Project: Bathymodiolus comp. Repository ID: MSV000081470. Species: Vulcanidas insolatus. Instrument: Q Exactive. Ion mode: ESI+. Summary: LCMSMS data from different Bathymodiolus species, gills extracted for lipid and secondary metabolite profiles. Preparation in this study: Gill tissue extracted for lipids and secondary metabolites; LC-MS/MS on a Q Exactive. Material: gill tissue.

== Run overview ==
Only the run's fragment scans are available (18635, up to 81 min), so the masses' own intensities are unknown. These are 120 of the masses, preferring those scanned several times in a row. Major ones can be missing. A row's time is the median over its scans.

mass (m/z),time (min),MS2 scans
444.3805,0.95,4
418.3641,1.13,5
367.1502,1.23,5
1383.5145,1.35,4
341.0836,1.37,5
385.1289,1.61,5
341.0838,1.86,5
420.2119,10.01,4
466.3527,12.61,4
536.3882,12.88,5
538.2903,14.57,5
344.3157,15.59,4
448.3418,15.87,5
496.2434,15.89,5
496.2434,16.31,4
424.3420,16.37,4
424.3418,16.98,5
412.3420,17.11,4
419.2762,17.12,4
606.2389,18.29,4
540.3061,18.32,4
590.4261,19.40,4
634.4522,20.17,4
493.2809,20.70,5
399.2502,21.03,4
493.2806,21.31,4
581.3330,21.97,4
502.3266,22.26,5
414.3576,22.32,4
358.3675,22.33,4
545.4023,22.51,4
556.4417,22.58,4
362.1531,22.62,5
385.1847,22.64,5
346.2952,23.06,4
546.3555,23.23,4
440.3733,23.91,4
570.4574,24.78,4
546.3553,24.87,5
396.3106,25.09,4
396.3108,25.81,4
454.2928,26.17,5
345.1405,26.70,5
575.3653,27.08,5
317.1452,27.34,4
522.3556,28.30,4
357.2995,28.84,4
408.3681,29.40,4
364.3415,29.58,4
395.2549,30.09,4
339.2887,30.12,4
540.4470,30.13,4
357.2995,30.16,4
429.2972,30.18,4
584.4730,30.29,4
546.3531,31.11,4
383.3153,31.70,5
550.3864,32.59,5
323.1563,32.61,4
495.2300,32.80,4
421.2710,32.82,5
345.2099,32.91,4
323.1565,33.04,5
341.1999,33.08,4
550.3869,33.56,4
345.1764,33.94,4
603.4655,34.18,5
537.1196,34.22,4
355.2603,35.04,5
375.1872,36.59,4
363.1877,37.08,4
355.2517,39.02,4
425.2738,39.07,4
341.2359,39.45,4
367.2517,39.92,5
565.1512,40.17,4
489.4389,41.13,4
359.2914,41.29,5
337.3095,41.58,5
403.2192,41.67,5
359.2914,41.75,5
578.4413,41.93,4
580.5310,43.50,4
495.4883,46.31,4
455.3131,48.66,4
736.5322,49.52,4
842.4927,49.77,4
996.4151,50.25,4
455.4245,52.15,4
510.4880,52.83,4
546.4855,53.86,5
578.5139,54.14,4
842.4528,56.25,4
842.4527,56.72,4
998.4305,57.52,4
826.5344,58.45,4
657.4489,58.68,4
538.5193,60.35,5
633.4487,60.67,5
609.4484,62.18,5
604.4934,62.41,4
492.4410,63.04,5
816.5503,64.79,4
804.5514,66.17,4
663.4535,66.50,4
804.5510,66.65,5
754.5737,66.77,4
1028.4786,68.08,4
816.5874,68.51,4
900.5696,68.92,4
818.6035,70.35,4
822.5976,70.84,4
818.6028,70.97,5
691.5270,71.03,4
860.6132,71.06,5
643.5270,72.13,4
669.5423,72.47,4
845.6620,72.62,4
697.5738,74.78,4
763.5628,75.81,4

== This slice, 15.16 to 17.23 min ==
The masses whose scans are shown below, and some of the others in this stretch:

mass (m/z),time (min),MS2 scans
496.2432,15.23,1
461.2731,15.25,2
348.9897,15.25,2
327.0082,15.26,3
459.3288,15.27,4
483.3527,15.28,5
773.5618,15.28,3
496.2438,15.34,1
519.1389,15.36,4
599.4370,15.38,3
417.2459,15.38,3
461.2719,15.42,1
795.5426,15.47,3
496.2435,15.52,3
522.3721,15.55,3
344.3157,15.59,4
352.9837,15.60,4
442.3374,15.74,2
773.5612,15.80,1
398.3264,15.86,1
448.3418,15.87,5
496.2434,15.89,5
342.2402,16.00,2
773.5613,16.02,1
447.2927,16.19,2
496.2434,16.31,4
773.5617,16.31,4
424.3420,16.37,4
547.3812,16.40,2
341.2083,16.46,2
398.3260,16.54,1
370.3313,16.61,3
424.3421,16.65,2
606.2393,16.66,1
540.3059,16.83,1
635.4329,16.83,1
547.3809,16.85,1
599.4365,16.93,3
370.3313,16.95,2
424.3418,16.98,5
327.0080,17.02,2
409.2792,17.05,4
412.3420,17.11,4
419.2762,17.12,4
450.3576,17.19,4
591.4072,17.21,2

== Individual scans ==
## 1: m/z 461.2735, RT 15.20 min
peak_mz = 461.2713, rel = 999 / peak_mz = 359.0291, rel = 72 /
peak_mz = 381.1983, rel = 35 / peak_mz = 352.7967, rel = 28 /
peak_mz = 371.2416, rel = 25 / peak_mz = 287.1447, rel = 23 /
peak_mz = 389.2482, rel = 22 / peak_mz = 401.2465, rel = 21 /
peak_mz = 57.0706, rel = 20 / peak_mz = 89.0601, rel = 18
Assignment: Reads as siloxane background ion. This scan alone may not settle the call.

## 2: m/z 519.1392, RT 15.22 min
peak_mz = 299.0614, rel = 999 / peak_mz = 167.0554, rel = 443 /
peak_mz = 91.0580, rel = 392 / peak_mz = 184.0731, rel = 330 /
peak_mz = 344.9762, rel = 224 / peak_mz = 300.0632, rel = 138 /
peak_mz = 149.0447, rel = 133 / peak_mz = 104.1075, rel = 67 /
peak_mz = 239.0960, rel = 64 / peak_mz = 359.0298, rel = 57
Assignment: Reads as siloxane background ion.

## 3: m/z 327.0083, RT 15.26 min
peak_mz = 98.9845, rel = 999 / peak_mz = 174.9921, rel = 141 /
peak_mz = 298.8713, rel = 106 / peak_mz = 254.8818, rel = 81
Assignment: Ion formula probably C9H19Cl3O4P+.
Chance of each structure for C9H18Cl3O4P [M+H]+: 22% Tris(1-chloro-2-propyl)phosphate, CC(CCl)OP(=O)(OC(C)CCl)OC(C)CCl; 78% other

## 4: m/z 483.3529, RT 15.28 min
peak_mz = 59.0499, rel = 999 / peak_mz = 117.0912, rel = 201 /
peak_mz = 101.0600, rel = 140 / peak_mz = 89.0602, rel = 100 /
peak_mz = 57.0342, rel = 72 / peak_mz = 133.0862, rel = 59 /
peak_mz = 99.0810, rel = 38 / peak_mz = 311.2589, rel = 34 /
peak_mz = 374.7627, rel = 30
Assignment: [M+H]+ of C24H50O9; best candidate, uncertain: PPG (8), CC(O)COC(C)COC(C)COC(C)COC(C)COC(C)COC(C)COC(C)CO.
Peak assignments: 57.0342 C3H5O+; 59.0499 C3H7O+; 89.0602 C4H9O2+; 101.0600 C5H9O2+; 117.0912 C6H13O2+; 133.0862 C6H13O3+
Chance of each structure for C24H50O9 [M+H]+: 57% PPG (8), CC(O)COC(C)COC(C)COC(C)COC(C)COC(C)COC(C)COC(C)CO; 43% other

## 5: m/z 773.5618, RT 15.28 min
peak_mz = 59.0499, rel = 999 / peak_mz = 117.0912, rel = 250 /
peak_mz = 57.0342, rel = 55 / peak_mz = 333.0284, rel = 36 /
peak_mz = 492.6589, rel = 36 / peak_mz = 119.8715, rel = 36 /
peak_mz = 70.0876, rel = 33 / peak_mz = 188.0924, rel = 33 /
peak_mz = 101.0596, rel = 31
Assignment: [M+H]+ of C39H80O14, probably CC(O)COC(C)COC(C)COC(C)COC(C)COC(C)COC(C)COC(C)COC(C)COC(C)COC(C)COC(C)COC(C)CO.
Peak assignments: 57.0342 C3H5O+; 59.0499 C3H7O+; 117.0912 C6H13O2+
Chance of each structure for C39H80O14 [M+H]+: 77% CC(O)COC(C)COC(C)COC(C)COC(C)COC(C)COC(C)COC(C)COC(C)COC(C)COC(C)COC(C)COC(C)CO; 23% other

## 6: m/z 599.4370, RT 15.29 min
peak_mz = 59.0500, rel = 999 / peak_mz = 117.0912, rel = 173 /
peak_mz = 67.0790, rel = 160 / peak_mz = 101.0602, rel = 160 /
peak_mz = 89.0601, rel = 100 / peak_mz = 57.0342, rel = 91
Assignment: [M+H]+ of C30H62O11; a weak lead is CC(O)COC(C)COC(C)COC(C)COC(C)COCC(C)OCC(C)OCC(C)OCC(C)OCC(C)O or something close to it.
Peak assignments: 57.0342 C3H5O+; 59.0500 C3H7O+; 89.0601 C4H9O2+; 101.0602 C5H9O2+; 117.0912 C6H13O2+

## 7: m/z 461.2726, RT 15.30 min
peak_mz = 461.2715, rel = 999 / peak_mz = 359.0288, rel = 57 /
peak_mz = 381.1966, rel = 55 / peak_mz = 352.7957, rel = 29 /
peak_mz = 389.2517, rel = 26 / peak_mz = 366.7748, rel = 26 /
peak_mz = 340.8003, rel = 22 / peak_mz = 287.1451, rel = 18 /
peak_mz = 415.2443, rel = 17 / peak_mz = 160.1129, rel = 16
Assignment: Reads as siloxane background ion. This scan alone may not settle the call.

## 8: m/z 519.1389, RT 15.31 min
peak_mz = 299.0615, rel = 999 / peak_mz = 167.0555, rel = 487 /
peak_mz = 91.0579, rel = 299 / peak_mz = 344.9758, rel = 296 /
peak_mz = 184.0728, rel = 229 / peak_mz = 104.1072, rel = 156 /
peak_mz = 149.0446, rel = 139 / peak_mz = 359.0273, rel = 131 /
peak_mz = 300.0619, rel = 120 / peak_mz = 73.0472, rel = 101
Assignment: Reads as siloxane background ion.

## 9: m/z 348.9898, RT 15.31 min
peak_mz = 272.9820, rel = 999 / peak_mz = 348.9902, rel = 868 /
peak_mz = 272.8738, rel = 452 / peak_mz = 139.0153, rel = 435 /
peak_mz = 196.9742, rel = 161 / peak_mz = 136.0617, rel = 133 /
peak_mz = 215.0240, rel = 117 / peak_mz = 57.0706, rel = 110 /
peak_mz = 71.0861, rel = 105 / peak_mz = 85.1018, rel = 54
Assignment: [M+Na]+ of C9H18Cl3O4P; probably Tris(1-chloro-2-propyl)phosphate, CC(CCl)OP(=O)(OC(C)CCl)OC(C)CCl or a near isomer. Class: Organic phosphoric acids and derivatives.
Peak assignments: 57.0706 C4H9+; 71.0861 C5H11+; 85.1018 C6H13+; 272.9820 C6H13Cl2NaO4P+ (C3H5Cl lost); 348.9902 precursor
Chance of each structure for C9H18Cl3O4P [M+Na]+: 48% Tris(1-chloro-2-propyl)phosphate, CC(CCl)OP(=O)(OC(C)CCl)OC(C)CCl; 9% Tris(3-chloropropyl) phosphate, O=P(OCCCCl)(OCCCCl)OCCCCl; 6% Tris(2-chloropropyl) phosphate, CC(Cl)COP(=O)(OCC(C)Cl)OCC(C)Cl; 5% bis(1-chloropropan-2-yl) 2-chloropropyl phosphate, CC(Cl)COP(=O)(OC(C)CCl)OC(C)CCl; 32% other

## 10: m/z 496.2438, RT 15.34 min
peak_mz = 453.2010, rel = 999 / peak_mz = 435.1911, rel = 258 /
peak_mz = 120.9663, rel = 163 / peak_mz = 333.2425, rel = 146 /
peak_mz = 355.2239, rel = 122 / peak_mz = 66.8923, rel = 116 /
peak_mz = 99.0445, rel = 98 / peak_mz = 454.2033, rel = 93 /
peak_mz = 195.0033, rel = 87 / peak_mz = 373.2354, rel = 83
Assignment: Composition C23H40NNaO7P+; not identified further.

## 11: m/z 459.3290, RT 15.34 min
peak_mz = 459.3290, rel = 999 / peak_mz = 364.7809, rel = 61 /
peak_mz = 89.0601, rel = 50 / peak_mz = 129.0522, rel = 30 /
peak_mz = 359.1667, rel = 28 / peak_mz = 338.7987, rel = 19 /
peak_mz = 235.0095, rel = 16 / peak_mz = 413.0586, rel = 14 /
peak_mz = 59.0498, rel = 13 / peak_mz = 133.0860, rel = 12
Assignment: By mass alone: 133.0860 C6H13O3+, 89.0601 C4H9O2+, 59.0498 C3H7O+.

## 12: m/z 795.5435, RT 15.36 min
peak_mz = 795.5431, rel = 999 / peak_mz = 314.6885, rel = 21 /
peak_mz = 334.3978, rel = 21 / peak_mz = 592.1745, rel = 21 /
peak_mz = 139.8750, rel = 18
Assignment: Ion formula probably C39H80NaO14+. Another ion of the same compound would help confirm this.

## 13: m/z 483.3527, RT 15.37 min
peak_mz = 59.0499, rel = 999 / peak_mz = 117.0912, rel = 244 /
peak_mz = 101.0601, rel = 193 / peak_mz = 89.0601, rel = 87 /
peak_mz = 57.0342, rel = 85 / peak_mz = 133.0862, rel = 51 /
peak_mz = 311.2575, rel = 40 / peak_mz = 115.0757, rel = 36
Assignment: [M+H]+ of C24H50O9; best candidate, uncertain: PPG (8), CC(O)COC(C)COC(C)COC(C)COC(C)COC(C)COC(C)COC(C)CO.
Peak assignments: 57.0342 C3H5O+; 59.0499 C3H7O+; 89.0601 C4H9O2+; 101.0601 C5H9O2+; 117.0912 C6H13O2+; 133.0862 C6H13O3+
Chance of each structure for C24H50O9 [M+H]+: 58% PPG (8), CC(O)COC(C)COC(C)COC(C)COC(C)COC(C)COC(C)COC(C)CO; 42% other

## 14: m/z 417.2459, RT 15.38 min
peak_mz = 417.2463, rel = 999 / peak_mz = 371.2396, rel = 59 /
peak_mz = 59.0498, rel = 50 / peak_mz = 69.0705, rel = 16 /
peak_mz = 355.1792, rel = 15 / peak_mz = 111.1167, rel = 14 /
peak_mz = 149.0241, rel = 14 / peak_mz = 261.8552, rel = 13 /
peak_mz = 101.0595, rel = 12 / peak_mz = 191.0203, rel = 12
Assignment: Ion formula probably C19H38NaO8+. This scan alone may not settle the call.
Peak assignments: 59.0498 C3H7O+; 69.0705 C5H9+; 101.0595 C5H9O2+; 111.1167 C8H15+; 149.0241 C8H5O3+; 417.2463 precursor

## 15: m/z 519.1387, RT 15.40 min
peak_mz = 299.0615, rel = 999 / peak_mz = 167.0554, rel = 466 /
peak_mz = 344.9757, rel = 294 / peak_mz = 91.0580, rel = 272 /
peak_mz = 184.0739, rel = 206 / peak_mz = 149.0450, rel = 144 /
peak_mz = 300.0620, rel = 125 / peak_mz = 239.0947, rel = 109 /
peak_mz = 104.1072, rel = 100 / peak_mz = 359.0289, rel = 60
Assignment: Reads as siloxane background ion.

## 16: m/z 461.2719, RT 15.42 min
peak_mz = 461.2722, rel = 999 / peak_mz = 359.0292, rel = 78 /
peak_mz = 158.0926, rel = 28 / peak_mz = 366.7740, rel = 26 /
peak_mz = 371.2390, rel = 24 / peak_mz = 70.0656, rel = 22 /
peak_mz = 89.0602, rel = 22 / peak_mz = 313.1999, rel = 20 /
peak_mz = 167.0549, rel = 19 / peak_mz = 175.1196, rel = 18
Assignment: Reads as siloxane background ion. This scan alone may not settle the call.

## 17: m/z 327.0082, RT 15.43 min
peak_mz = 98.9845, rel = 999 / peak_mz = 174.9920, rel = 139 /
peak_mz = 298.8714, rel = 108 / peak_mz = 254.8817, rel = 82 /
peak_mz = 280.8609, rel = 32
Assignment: Ion formula probably C9H19Cl3O4P+. Class: Organic phosphoric acids and derivatives.
Chance of each structure for C9H18Cl3O4P [M+H]+: 22% Tris(1-chloro-2-propyl)phosphate, CC(CCl)OP(=O)(OC(C)CCl)OC(C)CCl; 78% other

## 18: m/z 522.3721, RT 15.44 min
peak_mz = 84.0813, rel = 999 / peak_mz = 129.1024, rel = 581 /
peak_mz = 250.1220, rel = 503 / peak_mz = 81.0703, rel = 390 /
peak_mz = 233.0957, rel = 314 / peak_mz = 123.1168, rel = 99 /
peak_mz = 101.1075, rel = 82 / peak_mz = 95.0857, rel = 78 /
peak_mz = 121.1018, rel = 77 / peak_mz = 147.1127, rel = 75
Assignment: Likely formula C29H51N3O3S ([M+H]+, ion C29H52N3O3S+).
Peak assignments: 81.0703 C6H9+; 84.0813 C5H10N+; 95.0857 C7H11+; 101.1075 C5H13N2+; 121.1018 C9H13+; 123.1168 C9H15+; 129.1024 C6H13N2O+; 147.1127 C6H15N2O2+; 233.0957 C9H17N2O3S+; 250.1220 C9H20N3O3S+
Chance of each structure for C29H51N3O3S [M+H]+: 22% CC(C)=CCCC(C)=CCCC(C)=CCCC(C)=CCSCC(NC(=O)C(N)CCCCN)C(=O)O (in silico); 78% other

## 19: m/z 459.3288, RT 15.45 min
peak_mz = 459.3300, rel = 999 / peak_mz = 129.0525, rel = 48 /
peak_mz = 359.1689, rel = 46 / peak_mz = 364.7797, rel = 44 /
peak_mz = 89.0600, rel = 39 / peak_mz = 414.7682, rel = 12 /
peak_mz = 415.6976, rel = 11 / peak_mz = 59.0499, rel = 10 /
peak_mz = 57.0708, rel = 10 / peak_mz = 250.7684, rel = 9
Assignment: Ion formula probably C23H48NaO7+.

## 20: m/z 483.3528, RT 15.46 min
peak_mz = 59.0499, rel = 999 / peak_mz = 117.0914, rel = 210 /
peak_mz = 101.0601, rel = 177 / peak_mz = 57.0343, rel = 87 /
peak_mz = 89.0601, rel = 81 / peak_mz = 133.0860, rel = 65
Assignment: [M+H]+ of C24H50O9; best candidate, uncertain: PPG (8), CC(O)COC(C)COC(C)COC(C)COC(C)COC(C)COC(C)COC(C)CO.
Peak assignments: 57.0343 C3H5O+; 59.0499 C3H7O+; 89.0601 C4H9O2+; 101.0601 C5H9O2+; 117.0914 C6H13O2+; 133.0860 C6H13O3+
Chance of each structure for C24H50O9 [M+H]+: 58% PPG (8), CC(O)COC(C)COC(C)COC(C)COC(C)COC(C)COC(C)COC(C)CO; 42% other

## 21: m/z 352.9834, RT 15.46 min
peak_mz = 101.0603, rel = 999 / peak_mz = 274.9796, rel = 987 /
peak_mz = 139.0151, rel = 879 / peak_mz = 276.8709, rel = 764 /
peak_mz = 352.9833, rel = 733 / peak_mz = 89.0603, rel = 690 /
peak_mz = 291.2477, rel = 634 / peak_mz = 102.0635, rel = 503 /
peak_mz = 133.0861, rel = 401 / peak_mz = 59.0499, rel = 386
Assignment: By mass alone: 133.0861 C6H13O3+, 101.0603 C5H9O2+, 89.0603 C4H9O2+.

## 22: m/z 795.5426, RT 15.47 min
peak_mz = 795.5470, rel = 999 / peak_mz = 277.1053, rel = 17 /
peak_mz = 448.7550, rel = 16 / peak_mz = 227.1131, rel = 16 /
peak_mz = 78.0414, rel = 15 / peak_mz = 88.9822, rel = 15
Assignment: Ion formula probably C39H80NaO14+. Another ion of the same compound would help confirm this.

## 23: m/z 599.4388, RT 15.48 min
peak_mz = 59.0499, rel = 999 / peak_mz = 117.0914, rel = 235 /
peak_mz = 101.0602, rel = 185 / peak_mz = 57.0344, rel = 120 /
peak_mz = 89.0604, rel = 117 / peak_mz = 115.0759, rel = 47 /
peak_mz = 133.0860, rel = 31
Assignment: [M+H]+ of C30H62O11; a weak lead is CC(O)COC(C)COC(C)COC(C)COC(C)COCC(C)OCC(C)OCC(C)OCC(C)OCC(C)O or something close to it.
Peak assignments: 57.0344 C3H5O+; 59.0499 C3H7O+; 89.0604 C4H9O2+; 101.0602 C5H9O2+; 115.0759 C6H11O2+; 117.0914 C6H13O2+

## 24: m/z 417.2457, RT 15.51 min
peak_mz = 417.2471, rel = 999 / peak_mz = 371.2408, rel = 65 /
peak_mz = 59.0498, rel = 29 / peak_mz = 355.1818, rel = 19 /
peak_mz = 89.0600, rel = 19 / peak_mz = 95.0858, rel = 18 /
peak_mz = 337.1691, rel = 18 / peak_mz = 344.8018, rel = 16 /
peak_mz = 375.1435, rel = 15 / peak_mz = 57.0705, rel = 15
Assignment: Ion formula probably C19H38NaO8+.
Peak assignments: 57.0705 C4H9+; 59.0498 C3H7O+; 89.0600 C4H9O2+; 95.0858 C7H11+; 371.2408 C18H36NaO6+ (CH2O2 lost); 417.2471 precursor
Chance of each structure for C19H38O8 [M+Na]+: 8% CCCCCCCCCC(=O)OCC(O)COCC(O)COCC(O)CO; 4% CCCCC(CC)COCC(O)COCC(COCC(O)CO)OC(C)=O (in silico); 88% other

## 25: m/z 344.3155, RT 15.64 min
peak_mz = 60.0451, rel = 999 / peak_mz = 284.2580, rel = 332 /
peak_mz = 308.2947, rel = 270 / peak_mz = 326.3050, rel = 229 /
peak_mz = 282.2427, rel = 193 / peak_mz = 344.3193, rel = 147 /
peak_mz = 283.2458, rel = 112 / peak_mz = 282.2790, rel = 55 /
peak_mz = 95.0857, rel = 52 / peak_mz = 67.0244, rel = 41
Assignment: Likely formula C20H41NO3 ([M+H]+, ion C20H42NO3+).
Peak assignments: 60.0451 C2H6NO+; 95.0857 C7H11+; 282.2427 C17H32NO2+; 344.3193 precursor
Chance of each structure for C20H41NO3 [M+H]+: 8% CC(O)CCCCCCCCCCCCC1CCC(O)C(CO)N1 (in silico); 5% 4-(hydroxymethyl)-2-methyl-6-tetradecyl-1,3-oxazinan-5-ol, CCCCCCCCCCCCCCC1OC(C)NC(CO)C1O; 87% other

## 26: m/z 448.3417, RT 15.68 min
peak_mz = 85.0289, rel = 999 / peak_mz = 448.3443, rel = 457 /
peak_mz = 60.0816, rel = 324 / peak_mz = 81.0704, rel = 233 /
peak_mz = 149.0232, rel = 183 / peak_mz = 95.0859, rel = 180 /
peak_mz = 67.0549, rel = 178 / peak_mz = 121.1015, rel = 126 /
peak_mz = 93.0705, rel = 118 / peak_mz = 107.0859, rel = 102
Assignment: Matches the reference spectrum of CAR 20:4: C27H45NO4, ion [M+H]+.
Peak assignments: 60.0816 C3H10N+; 67.0549 C5H7+; 81.0704 C6H9+; 85.0289 C4H5O2+; 93.0705 C7H9+; 95.0859 C7H11+; 107.0859 C8H11+; 121.1015 C9H13+; 448.3443 precursor

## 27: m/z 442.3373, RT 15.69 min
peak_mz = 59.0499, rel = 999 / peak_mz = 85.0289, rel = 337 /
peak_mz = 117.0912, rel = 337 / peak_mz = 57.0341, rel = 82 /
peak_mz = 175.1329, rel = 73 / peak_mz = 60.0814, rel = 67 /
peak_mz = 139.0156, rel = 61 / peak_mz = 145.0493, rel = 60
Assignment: [M+NH4]+ of C21H44O8; probably PPG (7), CC(O)COC(C)COC(C)COC(C)COC(C)COC(C)COC(C)CO or a near isomer. Class: Organooxygen compounds.
Peak assignments: 57.0341 C3H5O+; 59.0499 C3H7O+; 85.0289 C4H5O2+; 117.0912 C6H13O2+; 145.0493 C6H9O4+; 175.1329 C9H19O3+
Chance of each structure for C21H44O8 [M+NH4]+: 33% PPG (7), CC(O)COC(C)COC(C)COC(C)COC(C)COC(C)COC(C)CO; 6% CC(O)COCC(C)OCC(C)OCC(C)OCC(C)OCC(C)OCC(C)O; 61% other

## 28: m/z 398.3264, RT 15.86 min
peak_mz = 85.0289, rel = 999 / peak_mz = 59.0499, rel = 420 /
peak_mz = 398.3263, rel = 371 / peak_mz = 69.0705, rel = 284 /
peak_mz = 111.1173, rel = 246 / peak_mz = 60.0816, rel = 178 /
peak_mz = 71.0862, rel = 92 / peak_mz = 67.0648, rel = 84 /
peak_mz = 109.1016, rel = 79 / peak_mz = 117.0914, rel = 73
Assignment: Fragments are those of a acylcarnitine. Mass fits CAR 16:1, C23H43NO4, as [M+H]+.
Peak assignments: 59.0499 C3H7O+; 60.0816 C3H10N+; 69.0705 C5H9+; 71.0862 C5H11+; 85.0289 C4H5O2+; 109.1016 C8H13+; 111.1173 C8H15+; 117.0914 C6H13O2+; 398.3263 precursor

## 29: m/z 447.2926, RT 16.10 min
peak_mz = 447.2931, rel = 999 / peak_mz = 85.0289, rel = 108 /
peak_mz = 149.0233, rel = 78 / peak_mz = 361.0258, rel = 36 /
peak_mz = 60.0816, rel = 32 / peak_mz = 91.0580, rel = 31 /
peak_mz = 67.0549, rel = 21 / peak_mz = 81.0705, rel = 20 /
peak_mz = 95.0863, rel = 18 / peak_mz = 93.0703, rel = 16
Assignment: PPG (7), CC(O)COC(C)COC(C)COC(C)COC(C)COC(C)COC(C)CO; C21H44O8, [M+Na]+. No standard was run. Another ion of the same compound would help confirm this.
Peak assignments: 67.0549 C5H7+; 81.0705 C6H9+; 85.0289 C4H5O2+; 93.0703 C7H9+; 95.0863 C7H11+; 447.2931 precursor

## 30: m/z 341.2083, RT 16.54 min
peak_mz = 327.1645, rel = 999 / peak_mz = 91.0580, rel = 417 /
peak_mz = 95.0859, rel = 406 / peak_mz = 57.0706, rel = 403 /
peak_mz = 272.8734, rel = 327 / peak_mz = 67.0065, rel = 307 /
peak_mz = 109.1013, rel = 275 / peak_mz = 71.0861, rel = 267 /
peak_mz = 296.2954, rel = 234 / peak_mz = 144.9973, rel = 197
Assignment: Ion formula probably C20H30NaO3+. The call may need more than this one scan.

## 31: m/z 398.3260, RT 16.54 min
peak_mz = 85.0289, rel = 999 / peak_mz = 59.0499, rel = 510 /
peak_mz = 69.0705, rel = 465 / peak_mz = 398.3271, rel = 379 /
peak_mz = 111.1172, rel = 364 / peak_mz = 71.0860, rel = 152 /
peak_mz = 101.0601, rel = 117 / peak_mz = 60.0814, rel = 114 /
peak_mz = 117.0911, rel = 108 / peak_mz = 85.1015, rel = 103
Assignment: Composition C23H44NO4+; not identified further.
Peak assignments: 59.0499 C3H7O+; 60.0814 C3H10N+; 69.0705 C5H9+; 71.0860 C5H11+; 85.0289 C4H5O2+; 85.1015 C6H13+; 101.0601 C5H9O2+; 111.1172 C8H15+; 117.0911 C6H13O2+; 398.3271 precursor

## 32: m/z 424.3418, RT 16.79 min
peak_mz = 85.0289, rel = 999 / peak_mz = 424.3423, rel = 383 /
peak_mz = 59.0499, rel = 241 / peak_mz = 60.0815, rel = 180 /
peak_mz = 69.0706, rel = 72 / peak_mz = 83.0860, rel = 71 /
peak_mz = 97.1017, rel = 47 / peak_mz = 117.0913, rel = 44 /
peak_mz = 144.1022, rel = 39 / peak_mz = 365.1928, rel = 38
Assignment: Composition C25H46NO4+; not identified further.
Peak assignments: 59.0499 C3H7O+; 60.0815 C3H10N+; 69.0706 C5H9+; 83.0860 C6H11+; 85.0289 C4H5O2+; 97.1017 C7H13+; 117.0913 C6H13O2+; 424.3423 precursor

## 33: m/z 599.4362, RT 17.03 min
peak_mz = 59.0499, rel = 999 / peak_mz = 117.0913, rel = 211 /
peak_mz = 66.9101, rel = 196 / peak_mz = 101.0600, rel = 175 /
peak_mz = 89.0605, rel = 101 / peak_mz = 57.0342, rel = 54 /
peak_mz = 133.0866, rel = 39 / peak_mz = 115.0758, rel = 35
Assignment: [M+H]+ of C30H62O11; a weak lead is CC(O)COC(C)COC(C)COC(C)COC(C)COCC(C)OCC(C)OCC(C)OCC(C)OCC(C)O or something close to it.
Peak assignments: 57.0342 C3H5O+; 59.0499 C3H7O+; 89.0605 C4H9O2+; 101.0600 C5H9O2+; 117.0913 C6H13O2+

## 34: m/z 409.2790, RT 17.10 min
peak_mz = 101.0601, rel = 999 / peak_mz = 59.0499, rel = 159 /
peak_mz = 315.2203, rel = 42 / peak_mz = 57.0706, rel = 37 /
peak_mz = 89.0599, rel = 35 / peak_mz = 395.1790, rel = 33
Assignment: Likely formula C20H40O8 ([M+H]+, ion C20H41O8+).
Peak assignments: 59.0499 C3H7O+; 101.0601 C5H9O2+
Chance of each structure for C20H40O8 [M+H]+: 5% CC(=O)OCC(C)OCC(C)OCC(C)OCC(C)OCC(C)OCC(C)O (in silico); 5% CC(=O)OC(C)COC(C)COC(C)COC(C)COC(C)COC(C)CO (in silico); 90% other

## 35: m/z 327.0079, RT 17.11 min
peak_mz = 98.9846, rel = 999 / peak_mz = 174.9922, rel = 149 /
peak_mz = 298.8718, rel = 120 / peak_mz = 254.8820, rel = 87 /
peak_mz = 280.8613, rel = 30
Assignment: Ion formula probably C9H19Cl3O4P+.

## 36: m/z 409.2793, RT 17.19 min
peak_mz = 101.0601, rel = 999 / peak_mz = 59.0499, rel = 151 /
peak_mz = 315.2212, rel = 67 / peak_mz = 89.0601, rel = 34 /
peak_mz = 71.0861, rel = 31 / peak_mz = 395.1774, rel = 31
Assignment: Likely formula C20H40O8 ([M+H]+, ion C20H41O8+).
Peak assignments: 59.0499 C3H7O+; 101.0601 C5H9O2+
Chance of each structure for C20H40O8 [M+H]+: 5% CC(=O)OCC(C)OCC(C)OCC(C)OCC(C)OCC(C)OCC(C)O (in silico); 5% CC(=O)OC(C)COC(C)COC(C)COC(C)COC(C)COC(C)CO (in silico); 90% other

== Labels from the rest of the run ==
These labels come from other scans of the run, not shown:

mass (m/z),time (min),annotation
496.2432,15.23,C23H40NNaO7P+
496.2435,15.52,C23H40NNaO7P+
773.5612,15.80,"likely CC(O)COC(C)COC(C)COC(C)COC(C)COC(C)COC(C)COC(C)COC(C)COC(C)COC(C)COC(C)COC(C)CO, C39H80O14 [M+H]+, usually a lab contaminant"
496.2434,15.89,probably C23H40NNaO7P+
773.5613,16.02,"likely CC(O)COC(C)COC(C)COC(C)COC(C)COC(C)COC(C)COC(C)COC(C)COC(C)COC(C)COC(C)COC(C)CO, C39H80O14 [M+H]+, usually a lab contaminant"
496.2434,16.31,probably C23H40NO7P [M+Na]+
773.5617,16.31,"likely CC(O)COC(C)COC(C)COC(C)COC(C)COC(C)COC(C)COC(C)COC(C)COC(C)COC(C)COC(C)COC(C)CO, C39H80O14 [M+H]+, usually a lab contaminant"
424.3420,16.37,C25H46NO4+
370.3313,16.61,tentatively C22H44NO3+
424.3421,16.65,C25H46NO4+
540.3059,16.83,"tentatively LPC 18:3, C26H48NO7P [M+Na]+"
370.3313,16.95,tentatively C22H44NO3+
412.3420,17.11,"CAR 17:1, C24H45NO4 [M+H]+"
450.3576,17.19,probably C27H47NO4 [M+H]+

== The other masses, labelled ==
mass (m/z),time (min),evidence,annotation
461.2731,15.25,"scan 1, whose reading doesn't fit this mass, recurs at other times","not assigned (perhaps background, or a peak's tail)"
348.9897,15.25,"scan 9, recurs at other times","likely Tris(1-chloro-2-propyl)phosphate or an isomer, C9H18Cl3O4P [M+Na]+, usually a lab contaminant (perhaps background, or a peak's tail)"
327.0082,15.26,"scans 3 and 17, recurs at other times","tentatively C9H19Cl3O4P+ (perhaps background, or a peak's tail)"
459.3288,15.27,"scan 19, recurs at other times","tentatively C23H48NaO7+ (perhaps background, or a peak's tail)"
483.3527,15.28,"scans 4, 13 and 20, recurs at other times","tentatively PPG (8), C24H50O9 [M+H]+, usually a lab contaminant (perhaps background, or a peak's tail)"
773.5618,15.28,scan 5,"likely CC(O)COC(C)COC(C)COC(C)COC(C)COC(C)COC(C)COC(C)COC(C)COC(C)COC(C)COC(C)COC(C)CO, C39H80O14 [M+H]+, usually a lab contaminant"
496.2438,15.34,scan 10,probably C23H40NNaO7P+
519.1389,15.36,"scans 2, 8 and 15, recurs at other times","probably a siloxane background ion (perhaps background, or a peak's tail)"
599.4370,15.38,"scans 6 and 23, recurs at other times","tentatively CC(O)COC(C)COC(C)COC(C)COC(C)COCC(C)OCC(C)OCC(C)OCC(C)OCC(C)O or an isomer, C30H62O11 [M+H]+, usually a lab contaminant (perhaps background, or a peak's tail)"
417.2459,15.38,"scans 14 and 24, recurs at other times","tentatively C19H38NaO8+ (perhaps background, or a peak's tail)"
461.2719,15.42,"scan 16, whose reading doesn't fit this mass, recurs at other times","not assigned (perhaps background, or a peak's tail)"
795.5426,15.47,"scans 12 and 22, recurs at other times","tentatively C39H80NaO14+ (perhaps background, or a peak's tail)"
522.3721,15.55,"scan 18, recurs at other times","probably C29H51N3O3S [M+H]+ (perhaps background, or a peak's tail)"
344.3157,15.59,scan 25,probably C20H41NO3 [M+H]+
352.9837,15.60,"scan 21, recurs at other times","not assigned (perhaps background, or a peak's tail)"
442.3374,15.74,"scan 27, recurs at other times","likely PPG (7) or an isomer, C21H44O8 [M+NH4]+, usually a lab contaminant (perhaps background, or a peak's tail)"
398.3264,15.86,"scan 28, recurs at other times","CAR 16:1, C23H43NO4 [M+H]+ (perhaps background, or a peak's tail)"
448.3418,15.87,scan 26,"putatively CAR 20:4, C27H45NO4 [M+H]+"
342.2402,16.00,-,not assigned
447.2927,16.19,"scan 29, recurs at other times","likely PPG (7), C21H44O8 [M+Na]+, usually a lab contaminant (perhaps background, or a peak's tail)"
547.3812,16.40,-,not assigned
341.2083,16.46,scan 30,tentatively C20H30NaO3+
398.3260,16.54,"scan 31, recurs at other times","C23H44NO4+ (perhaps background, or a peak's tail)"
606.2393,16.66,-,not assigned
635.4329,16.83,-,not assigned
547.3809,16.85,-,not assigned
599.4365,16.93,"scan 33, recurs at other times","tentatively CC(O)COC(C)COC(C)COC(C)COC(C)COCC(C)OCC(C)OCC(C)OCC(C)OCC(C)O or an isomer, C30H62O11 [M+H]+, usually a lab contaminant (perhaps background, or a peak's tail)"
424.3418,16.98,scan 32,C25H46NO4+
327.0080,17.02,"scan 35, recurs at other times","tentatively C9H19Cl3O4P+ (perhaps background, or a peak's tail)"
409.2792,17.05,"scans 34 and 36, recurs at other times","probably C20H40O8 [M+H]+ (perhaps background, or a peak's tail)"
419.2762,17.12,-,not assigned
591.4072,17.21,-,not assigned